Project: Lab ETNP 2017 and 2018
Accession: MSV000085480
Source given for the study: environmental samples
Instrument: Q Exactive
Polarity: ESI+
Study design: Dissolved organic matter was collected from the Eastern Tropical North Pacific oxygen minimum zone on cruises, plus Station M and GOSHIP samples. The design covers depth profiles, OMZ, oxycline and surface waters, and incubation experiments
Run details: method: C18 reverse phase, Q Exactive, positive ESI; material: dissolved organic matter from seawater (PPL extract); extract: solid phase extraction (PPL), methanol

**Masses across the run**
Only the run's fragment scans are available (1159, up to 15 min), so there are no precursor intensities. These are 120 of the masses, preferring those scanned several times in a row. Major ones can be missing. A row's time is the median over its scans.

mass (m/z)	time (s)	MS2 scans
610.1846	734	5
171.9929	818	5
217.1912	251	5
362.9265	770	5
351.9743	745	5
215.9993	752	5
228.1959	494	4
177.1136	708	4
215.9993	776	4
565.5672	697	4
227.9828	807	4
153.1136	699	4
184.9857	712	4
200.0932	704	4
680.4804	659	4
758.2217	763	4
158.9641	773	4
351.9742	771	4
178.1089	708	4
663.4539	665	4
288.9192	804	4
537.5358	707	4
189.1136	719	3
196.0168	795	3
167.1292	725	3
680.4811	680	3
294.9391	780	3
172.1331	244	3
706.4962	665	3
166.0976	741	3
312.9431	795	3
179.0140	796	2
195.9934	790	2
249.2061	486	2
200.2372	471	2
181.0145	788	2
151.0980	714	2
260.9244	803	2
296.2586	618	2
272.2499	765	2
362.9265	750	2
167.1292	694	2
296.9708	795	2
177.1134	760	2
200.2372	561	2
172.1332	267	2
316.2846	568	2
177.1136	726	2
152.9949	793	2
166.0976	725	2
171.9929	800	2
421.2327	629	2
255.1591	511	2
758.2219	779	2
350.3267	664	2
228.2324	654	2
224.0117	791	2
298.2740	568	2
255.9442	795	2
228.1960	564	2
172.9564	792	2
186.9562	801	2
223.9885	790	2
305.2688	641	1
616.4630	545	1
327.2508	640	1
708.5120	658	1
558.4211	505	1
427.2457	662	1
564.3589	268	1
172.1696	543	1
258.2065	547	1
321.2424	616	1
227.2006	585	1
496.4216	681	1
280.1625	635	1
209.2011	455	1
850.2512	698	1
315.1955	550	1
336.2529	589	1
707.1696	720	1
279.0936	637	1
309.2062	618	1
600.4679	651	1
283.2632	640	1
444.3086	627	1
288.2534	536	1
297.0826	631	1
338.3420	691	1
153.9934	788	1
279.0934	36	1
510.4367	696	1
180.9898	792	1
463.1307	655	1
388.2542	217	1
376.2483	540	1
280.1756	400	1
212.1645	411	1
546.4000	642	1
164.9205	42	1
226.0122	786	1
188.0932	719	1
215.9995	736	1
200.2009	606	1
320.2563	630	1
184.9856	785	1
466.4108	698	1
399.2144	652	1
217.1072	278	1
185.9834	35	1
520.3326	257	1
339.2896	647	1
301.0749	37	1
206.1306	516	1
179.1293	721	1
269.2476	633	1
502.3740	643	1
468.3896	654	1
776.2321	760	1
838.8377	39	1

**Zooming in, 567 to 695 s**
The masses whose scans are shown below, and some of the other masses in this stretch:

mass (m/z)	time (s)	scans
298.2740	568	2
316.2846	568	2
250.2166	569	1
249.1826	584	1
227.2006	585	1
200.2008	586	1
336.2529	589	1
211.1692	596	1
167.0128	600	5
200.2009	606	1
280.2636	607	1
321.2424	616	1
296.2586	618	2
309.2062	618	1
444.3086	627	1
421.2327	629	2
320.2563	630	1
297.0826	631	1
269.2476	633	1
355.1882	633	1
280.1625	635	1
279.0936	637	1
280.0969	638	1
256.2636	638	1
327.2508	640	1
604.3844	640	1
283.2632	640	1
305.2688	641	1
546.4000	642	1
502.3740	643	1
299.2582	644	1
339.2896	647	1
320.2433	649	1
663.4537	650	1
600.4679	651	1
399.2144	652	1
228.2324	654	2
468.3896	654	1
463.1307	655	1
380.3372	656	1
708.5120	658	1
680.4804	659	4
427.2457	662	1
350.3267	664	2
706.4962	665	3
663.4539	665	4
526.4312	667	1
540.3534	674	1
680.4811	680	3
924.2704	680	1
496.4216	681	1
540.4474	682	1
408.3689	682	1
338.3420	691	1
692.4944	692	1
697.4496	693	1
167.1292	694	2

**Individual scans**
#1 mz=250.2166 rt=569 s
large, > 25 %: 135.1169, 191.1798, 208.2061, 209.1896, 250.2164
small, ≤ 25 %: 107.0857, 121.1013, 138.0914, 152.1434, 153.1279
Composition C16H28NO+; not identified further. Estimated probability 0.99.
Assigned peaks: 250.2164 precursor; 209.1896 C14H25O+ loss of C2H3N; 208.2061 C14H26N+ loss of C2H2O; 191.1798 C14H23+ loss of C2H5NO; 153.1279 C10H17O+ loss of C6H11N; 152.1434 C10H18N+ loss of C6H10O; 138.0914 C8H12NO+ loss of C8H16; 135.1169 C10H15+ loss of C6H13NO; 121.1013 C9H13+ loss of C7H15NO; 107.0857 C8H11+ loss of C8H17NO

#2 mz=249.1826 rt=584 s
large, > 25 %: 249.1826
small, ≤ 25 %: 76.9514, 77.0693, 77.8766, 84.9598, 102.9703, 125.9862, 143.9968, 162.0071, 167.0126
Tentative composition C14H26NaO2+. This scan alone may not settle the call.

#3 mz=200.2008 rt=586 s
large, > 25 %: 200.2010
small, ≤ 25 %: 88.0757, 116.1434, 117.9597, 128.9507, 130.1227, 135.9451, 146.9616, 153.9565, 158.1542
Ion C12H26NO+, likely [M+H]+ of C12H25NO; structure open.

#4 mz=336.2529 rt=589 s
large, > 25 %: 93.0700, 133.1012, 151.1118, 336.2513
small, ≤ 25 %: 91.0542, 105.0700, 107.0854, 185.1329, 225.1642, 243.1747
Formula candidates: C20H34NO3+ 0.85. Under C20H34NO3+: assigned ions: 243.1747 C17H23O+, 225.1642 C17H21+, 151.1118 C10H15O+, 133.1012 C10H13+, 107.0854 C8H11+, 105.0700 C8H9+, 93.0700 C7H9+, 91.0542 C7H7+. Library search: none.

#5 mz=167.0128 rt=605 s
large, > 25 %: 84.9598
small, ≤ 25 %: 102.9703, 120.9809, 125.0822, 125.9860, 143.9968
Reads as inorganic or metal-containing ion. Estimated probability 0.80.

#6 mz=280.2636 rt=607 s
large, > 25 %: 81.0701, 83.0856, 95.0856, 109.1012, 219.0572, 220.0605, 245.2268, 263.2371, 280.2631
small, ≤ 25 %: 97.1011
Composition C18H34NO+; not identified further. Estimated probability 0.90.
Assigned peaks: 280.2631 precursor; 263.2371 C18H31O+ loss of NH3; 245.2268 C18H29+ loss of H2O + NH3; 109.1012 C8H13+ loss of C10H21NO; 97.1011 C7H13+ loss of C11H21NO; 95.0856 C7H11+ loss of C11H23NO; 83.0856 C6H11+ loss of C12H23NO; 81.0701 C6H9+ loss of C12H25NO

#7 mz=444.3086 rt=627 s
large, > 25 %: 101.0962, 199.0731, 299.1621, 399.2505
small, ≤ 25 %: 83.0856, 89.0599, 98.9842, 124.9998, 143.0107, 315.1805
Ion C20H47NO7P+, likely [M+NH4]+ of C20H43O7P; structure open. Estimated probability 0.84.
Structure candidates for C20H43O7P [M+NH4]+, most likely first: 0.10 CCCCCCOCCOP(=O)(OCCOCCCC)OCCOCCCC (in silico); 0.90 something else
Assigned peaks: 399.2505 C18H40O7P+ loss of C2H7N; 299.1621 C12H28O6P+ loss of C8H19NO; 199.0731 C6H16O5P+; 143.0107 C2H8O5P+; 124.9998 C2H6O4P+; 101.0962 C6H13O+; 98.9842 H4O4P+; 89.0599 C4H9O2+; 83.0856 C6H11+

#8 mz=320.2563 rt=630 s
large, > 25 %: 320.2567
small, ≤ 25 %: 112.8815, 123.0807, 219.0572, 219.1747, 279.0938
Composition C18H35NNaO2+; not identified further. This ion alone may not settle the call.

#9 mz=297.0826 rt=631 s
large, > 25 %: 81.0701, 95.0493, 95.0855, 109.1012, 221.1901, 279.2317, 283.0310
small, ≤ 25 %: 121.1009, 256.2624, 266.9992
Fragments with one fitting formula: 95.0855 C7H11+, 95.0493 C6H7O+, 81.0701 C6H9+. No formula scored well. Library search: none.

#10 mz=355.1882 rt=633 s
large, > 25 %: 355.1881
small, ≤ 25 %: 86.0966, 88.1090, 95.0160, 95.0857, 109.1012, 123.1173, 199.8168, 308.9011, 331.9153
Fragments with one fitting formula: 123.1173 C9H15+, 109.1012 C8H13+, 95.0857 C7H11+, 86.0966 C5H12N+. Commonly read as 86.0966 (leucine or isoleucine immonium), though other structures fit. No formula scored well. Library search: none.

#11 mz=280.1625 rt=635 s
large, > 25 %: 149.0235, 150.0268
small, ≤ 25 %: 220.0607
Ion C16H23O4+, likely [M+H]+ of C16H22O4; structure open. Estimated probability 0.74. Class: Benzene and substituted derivatives. What was isolated is the M+1 isotope of that ion.

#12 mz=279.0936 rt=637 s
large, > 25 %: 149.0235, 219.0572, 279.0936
Tentative composition C8H15N4O7+.

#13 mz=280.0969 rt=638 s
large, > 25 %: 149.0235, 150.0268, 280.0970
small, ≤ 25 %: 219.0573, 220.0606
Composition C18H16OP+; not identified further. What was isolated is the M+1 isotope of that ion.

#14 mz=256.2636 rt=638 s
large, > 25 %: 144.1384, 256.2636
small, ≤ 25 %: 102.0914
Ion C16H34NO+, likely [M+H]+ of C16H33NO; structure open. Estimated probability 0.93. Class: Fatty Acyls.
Structure candidates for C16H33NO [M+H]+, most likely first: 0.17 N-octyloctanamide, CCCCCCCCNC(=O)CCCCCCC; 0.03 N-(6-methylheptyl)octanamide, CCCCCCCC(=O)NCCCCCC(C)C; 0.80 something else
Assigned peaks: 256.2636 precursor; 144.1384 C8H18NO+ loss of C8H16; 102.0914 C5H12NO+ loss of C11H22

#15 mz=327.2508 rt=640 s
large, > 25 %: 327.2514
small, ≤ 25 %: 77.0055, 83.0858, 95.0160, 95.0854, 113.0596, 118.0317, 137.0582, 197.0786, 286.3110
Composition C17H36NaO4+; not identified further. This ion alone may not settle the call.

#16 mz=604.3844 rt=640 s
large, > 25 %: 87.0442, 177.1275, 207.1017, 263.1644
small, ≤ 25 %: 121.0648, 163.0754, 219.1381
[M+NH4]+ of C34H50O8, probably Cc1cc(CCC(=O)OCCOCCOCCOC(=O)CCc2cc(C)c(O)c(C(C)(C)C)c2)cc(C(C)(C)C)c1O. Estimated probability 0.85. Class: Benzene and substituted derivatives.
Structure candidates for C34H50O8 [M+NH4]+, most likely first: 0.85 Cc1cc(CCC(=O)OCCOCCOCCOC(=O)CCc2cc(C)c(O)c(C(C)(C)C)c2)cc(C(C)(C)C)c1O; 0.15 something else
Assigned peaks: 263.1644 C16H23O3+ (*CCOC(=O)CCc1cc(C)c(O)c(C(C)(C)C)c1); 219.1381 C14H19O2+ (*C(=O)CCc1cc(C)c(O)c(C(C)(C)C)c1); 207.1017 C12H15O3+; 177.1275 C12H17O+ (*Cc1cc(C)c(O)c(C(C)(C)C)c1); 163.0754 C10H11O2+; 121.0648 C8H9O+; 87.0442 C4H7O2+

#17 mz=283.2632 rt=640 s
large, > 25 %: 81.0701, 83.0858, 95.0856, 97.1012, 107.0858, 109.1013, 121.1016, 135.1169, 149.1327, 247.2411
Level 3: C18H34O2 | [M+H]+ | FA 18:1 or isomer. The chain is known only by its carbons and double bonds. Belongs to fatty acid.
Assigned peaks: 149.1327 C11H17+; 135.1169 C10H15+; 121.1016 C9H13+; 109.1013 C8H13+ loss of C10H22O2; 107.0858 C8H11+; 97.1012 C7H13+ loss of C11H22O2; 95.0856 C7H11+ loss of C11H24O2; 83.0858 C6H11+; 81.0701 C6H9+

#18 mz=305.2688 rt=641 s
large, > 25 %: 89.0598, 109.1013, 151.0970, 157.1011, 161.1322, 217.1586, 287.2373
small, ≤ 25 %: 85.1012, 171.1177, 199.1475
[M+H]+ of C17H36O4; a weak lead is 2-[2-(2-undecoxyethoxy)ethoxy]ethanol, CCCCCCCCCCCOCCOCCOCCO or something close to it. Estimated probability 0.57. Class: Organooxygen compounds.
Assigned peaks: 161.1322 C12H17+; 151.0970 C6H15O4+ loss of C11H22; 109.1013 C8H13+; 85.1012 C6H13+

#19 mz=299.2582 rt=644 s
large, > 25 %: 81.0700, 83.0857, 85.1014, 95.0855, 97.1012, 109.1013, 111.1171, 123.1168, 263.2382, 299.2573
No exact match. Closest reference: FA 18:2 ([M+H]+ 281.2475), shifted by +18.0106 (+H2O). 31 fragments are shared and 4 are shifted. That gives C18H35O3+. Reads as water added: a hydrated form, or a less dehydrated ion of the same compound. The formula is firmer than the structure.
Assigned peaks: 299.2573 precursor; 263.2382 C18H31O+ loss of 2 H2O; 123.1168 C9H15+ loss of C9H20O3; 111.1171 C8H15+ loss of C10H20O3; 109.1013 C8H13+ loss of C10H22O3; 97.1012 C7H13+; 95.0855 C7H11+; 85.1014 C6H13+; 83.0857 C6H11+; 81.0700 C6H9+

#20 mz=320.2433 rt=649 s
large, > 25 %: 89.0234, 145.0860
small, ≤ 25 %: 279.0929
Tentative composition C16H34NO5+. Estimated probability 0.56.
Assigned peaks: 145.0860 C7H13O3+ loss of C9H21NO2; 89.0234 C3H5O3+

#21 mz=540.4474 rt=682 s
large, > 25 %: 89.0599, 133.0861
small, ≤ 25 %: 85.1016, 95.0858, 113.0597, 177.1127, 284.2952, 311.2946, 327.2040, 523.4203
Ion C28H62NO8+, likely [M+NH4]+ of C28H58O8; structure open. Estimated probability 0.95. Class: Organooxygen compounds.
Structure candidates for C28H58O8 [M+NH4]+, most likely first: 0.52 CCCCCCCCCCCCCCOCCOCCOCCOCCOCCOCCOCCO; 0.48 something else
Assigned peaks: 523.4203 C28H59O8+ loss of NH3; 284.2952 C18H38NO+; 113.0597 C6H9O2+; 95.0858 C7H11+; 85.1016 C6H13+

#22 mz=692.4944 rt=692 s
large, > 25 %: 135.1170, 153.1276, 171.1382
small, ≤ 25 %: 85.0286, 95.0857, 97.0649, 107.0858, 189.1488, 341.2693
Ion C36H70NO11+, likely [M+NH4]+ of C36H66O11; structure open. Estimated probability 0.99.
Structure candidates for C36H66O11 [M+NH4]+, most likely first: 0.15 CCCCCCCC(CC(=O)O)OC(=O)CC(CCCCCCC)OC(=O)CC(CCCCCCC)OC1OC(C)C(O)C(O)C1O (in silico); 0.85 something else
Assigned peaks: 341.2693 C20H37O4+; 189.1488 C10H21O3+; 171.1382 C10H19O2+; 153.1276 C10H17O+; 135.1170 C10H15+; 107.0858 C8H11+; 97.0649 C6H9O+; 95.0857 C7H11+; 85.0286 C4H5O2+

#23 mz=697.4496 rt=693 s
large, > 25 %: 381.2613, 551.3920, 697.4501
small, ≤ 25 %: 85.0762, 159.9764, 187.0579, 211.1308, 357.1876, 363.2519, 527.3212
Comes out with scan 22, and the two masses fit one molecule, C36H66O11, as [M+NH4]+ there and [M+Na]+ here. The ion is then C36H66NaO11+.
Assigned peaks: 697.4501 precursor; 551.3920 C30H56NaO7+ loss of C6H10O4; 381.2613 C20H38NaO5+; 357.1876 C16H30NaO7+; 211.1308 C10H20NaO3+; 187.0579 C6H12NaO5+

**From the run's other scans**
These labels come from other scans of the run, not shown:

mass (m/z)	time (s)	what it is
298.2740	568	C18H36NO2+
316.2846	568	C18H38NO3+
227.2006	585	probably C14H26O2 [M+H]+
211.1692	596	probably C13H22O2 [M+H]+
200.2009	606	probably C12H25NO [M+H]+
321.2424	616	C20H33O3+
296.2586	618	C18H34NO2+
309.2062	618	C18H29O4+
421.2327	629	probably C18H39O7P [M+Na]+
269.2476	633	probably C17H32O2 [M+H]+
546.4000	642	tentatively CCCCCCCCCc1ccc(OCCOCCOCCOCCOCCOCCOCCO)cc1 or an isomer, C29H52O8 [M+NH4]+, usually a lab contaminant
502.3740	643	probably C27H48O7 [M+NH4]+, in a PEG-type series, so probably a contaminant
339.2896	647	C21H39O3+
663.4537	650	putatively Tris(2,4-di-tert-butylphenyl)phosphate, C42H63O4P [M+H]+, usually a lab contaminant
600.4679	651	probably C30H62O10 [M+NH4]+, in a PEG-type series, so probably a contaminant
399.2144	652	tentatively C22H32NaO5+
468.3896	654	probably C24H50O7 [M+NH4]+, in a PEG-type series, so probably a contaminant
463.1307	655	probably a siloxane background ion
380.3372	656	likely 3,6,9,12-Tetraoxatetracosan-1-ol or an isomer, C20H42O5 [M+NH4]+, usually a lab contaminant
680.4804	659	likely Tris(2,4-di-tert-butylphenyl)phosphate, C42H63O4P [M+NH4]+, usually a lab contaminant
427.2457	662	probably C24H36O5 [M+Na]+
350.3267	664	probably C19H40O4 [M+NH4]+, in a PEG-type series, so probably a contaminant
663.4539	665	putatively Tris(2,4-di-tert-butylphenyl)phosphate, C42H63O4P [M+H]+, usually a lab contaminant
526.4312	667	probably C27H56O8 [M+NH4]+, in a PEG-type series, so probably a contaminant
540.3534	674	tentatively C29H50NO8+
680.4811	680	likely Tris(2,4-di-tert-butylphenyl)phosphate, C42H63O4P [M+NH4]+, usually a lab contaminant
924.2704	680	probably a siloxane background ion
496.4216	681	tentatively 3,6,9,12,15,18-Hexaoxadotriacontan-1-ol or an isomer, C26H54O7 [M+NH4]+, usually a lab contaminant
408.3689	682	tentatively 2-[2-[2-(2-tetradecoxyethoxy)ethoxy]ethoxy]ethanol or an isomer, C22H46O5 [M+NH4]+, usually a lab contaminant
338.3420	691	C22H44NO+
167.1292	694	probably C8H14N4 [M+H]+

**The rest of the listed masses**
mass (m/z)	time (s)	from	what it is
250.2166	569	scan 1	C16H28NO+
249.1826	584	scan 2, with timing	probably [M+Na]+ of the molecule that gives 227.2006 (C14H26O2)
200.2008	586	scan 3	probably C12H25NO [M+H]+
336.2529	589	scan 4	unknown
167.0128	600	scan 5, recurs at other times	probably an inorganic or metal-containing ion (perhaps background, or a peak's tail)
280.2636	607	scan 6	C18H34NO+
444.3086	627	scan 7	probably C20H43O7P [M+NH4]+
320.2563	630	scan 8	probably C18H35NNaO2+
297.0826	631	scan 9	unknown
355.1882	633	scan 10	unknown
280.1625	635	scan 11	perhaps an isotope peak of C16H23O4+
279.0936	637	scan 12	tentatively C8H15N4O7+
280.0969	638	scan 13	perhaps an isotope peak of C18H16OP+
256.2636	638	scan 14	probably C16H33NO [M+H]+
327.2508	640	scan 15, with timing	probably [M+Na]+ of the molecule that gives 305.2688 (tentatively 2-[2-(2-undecoxyethoxy)ethoxy]ethanol or an isomer), usually a lab contaminant
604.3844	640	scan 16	likely Cc1cc(CCC(=O)OCCOCCOCCOC(=O)CCc2cc(C)c(O)c(C(C)(C)C)c2)cc(C(C)(C)C)c1O, C34H50O8 [M+NH4]+, usually a lab contaminant
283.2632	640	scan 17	tentatively FA 18:1 or an isomer, C18H34O2 [M+H]+
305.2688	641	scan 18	tentatively 2-[2-(2-undecoxyethoxy)ethoxy]ethanol or an isomer, C17H36O4 [M+H]+, usually a lab contaminant
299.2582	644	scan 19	C18H35O3+
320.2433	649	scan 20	tentatively C16H34NO5+
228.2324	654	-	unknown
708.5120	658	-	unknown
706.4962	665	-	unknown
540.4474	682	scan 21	probably C28H58O8 [M+NH4]+, in a PEG-type series, so probably a contaminant
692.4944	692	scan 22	probably C36H66O11 [M+NH4]+
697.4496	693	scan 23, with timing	probably [M+Na]+ of the molecule that gives 692.4944 (C36H66O11)

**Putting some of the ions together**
- At 585 s, 2 masses probably come from one molecule, C14H26O2: 227.2006 [M+H]+ and 249.1826 [M+Na]+.
- At 641 s, 2 masses probably come from one molecule, tentatively 2-[2-(2-undecoxyethoxy)ethoxy]ethanol or an isomer (C17H36O4), usually a lab contaminant: 305.2688 [M+H]+ and 327.2508 [M+Na]+.
- At 692 s, 2 masses probably come from one molecule, C36H66O11: 692.4944 [M+NH4]+ and 697.4496 [M+Na]+.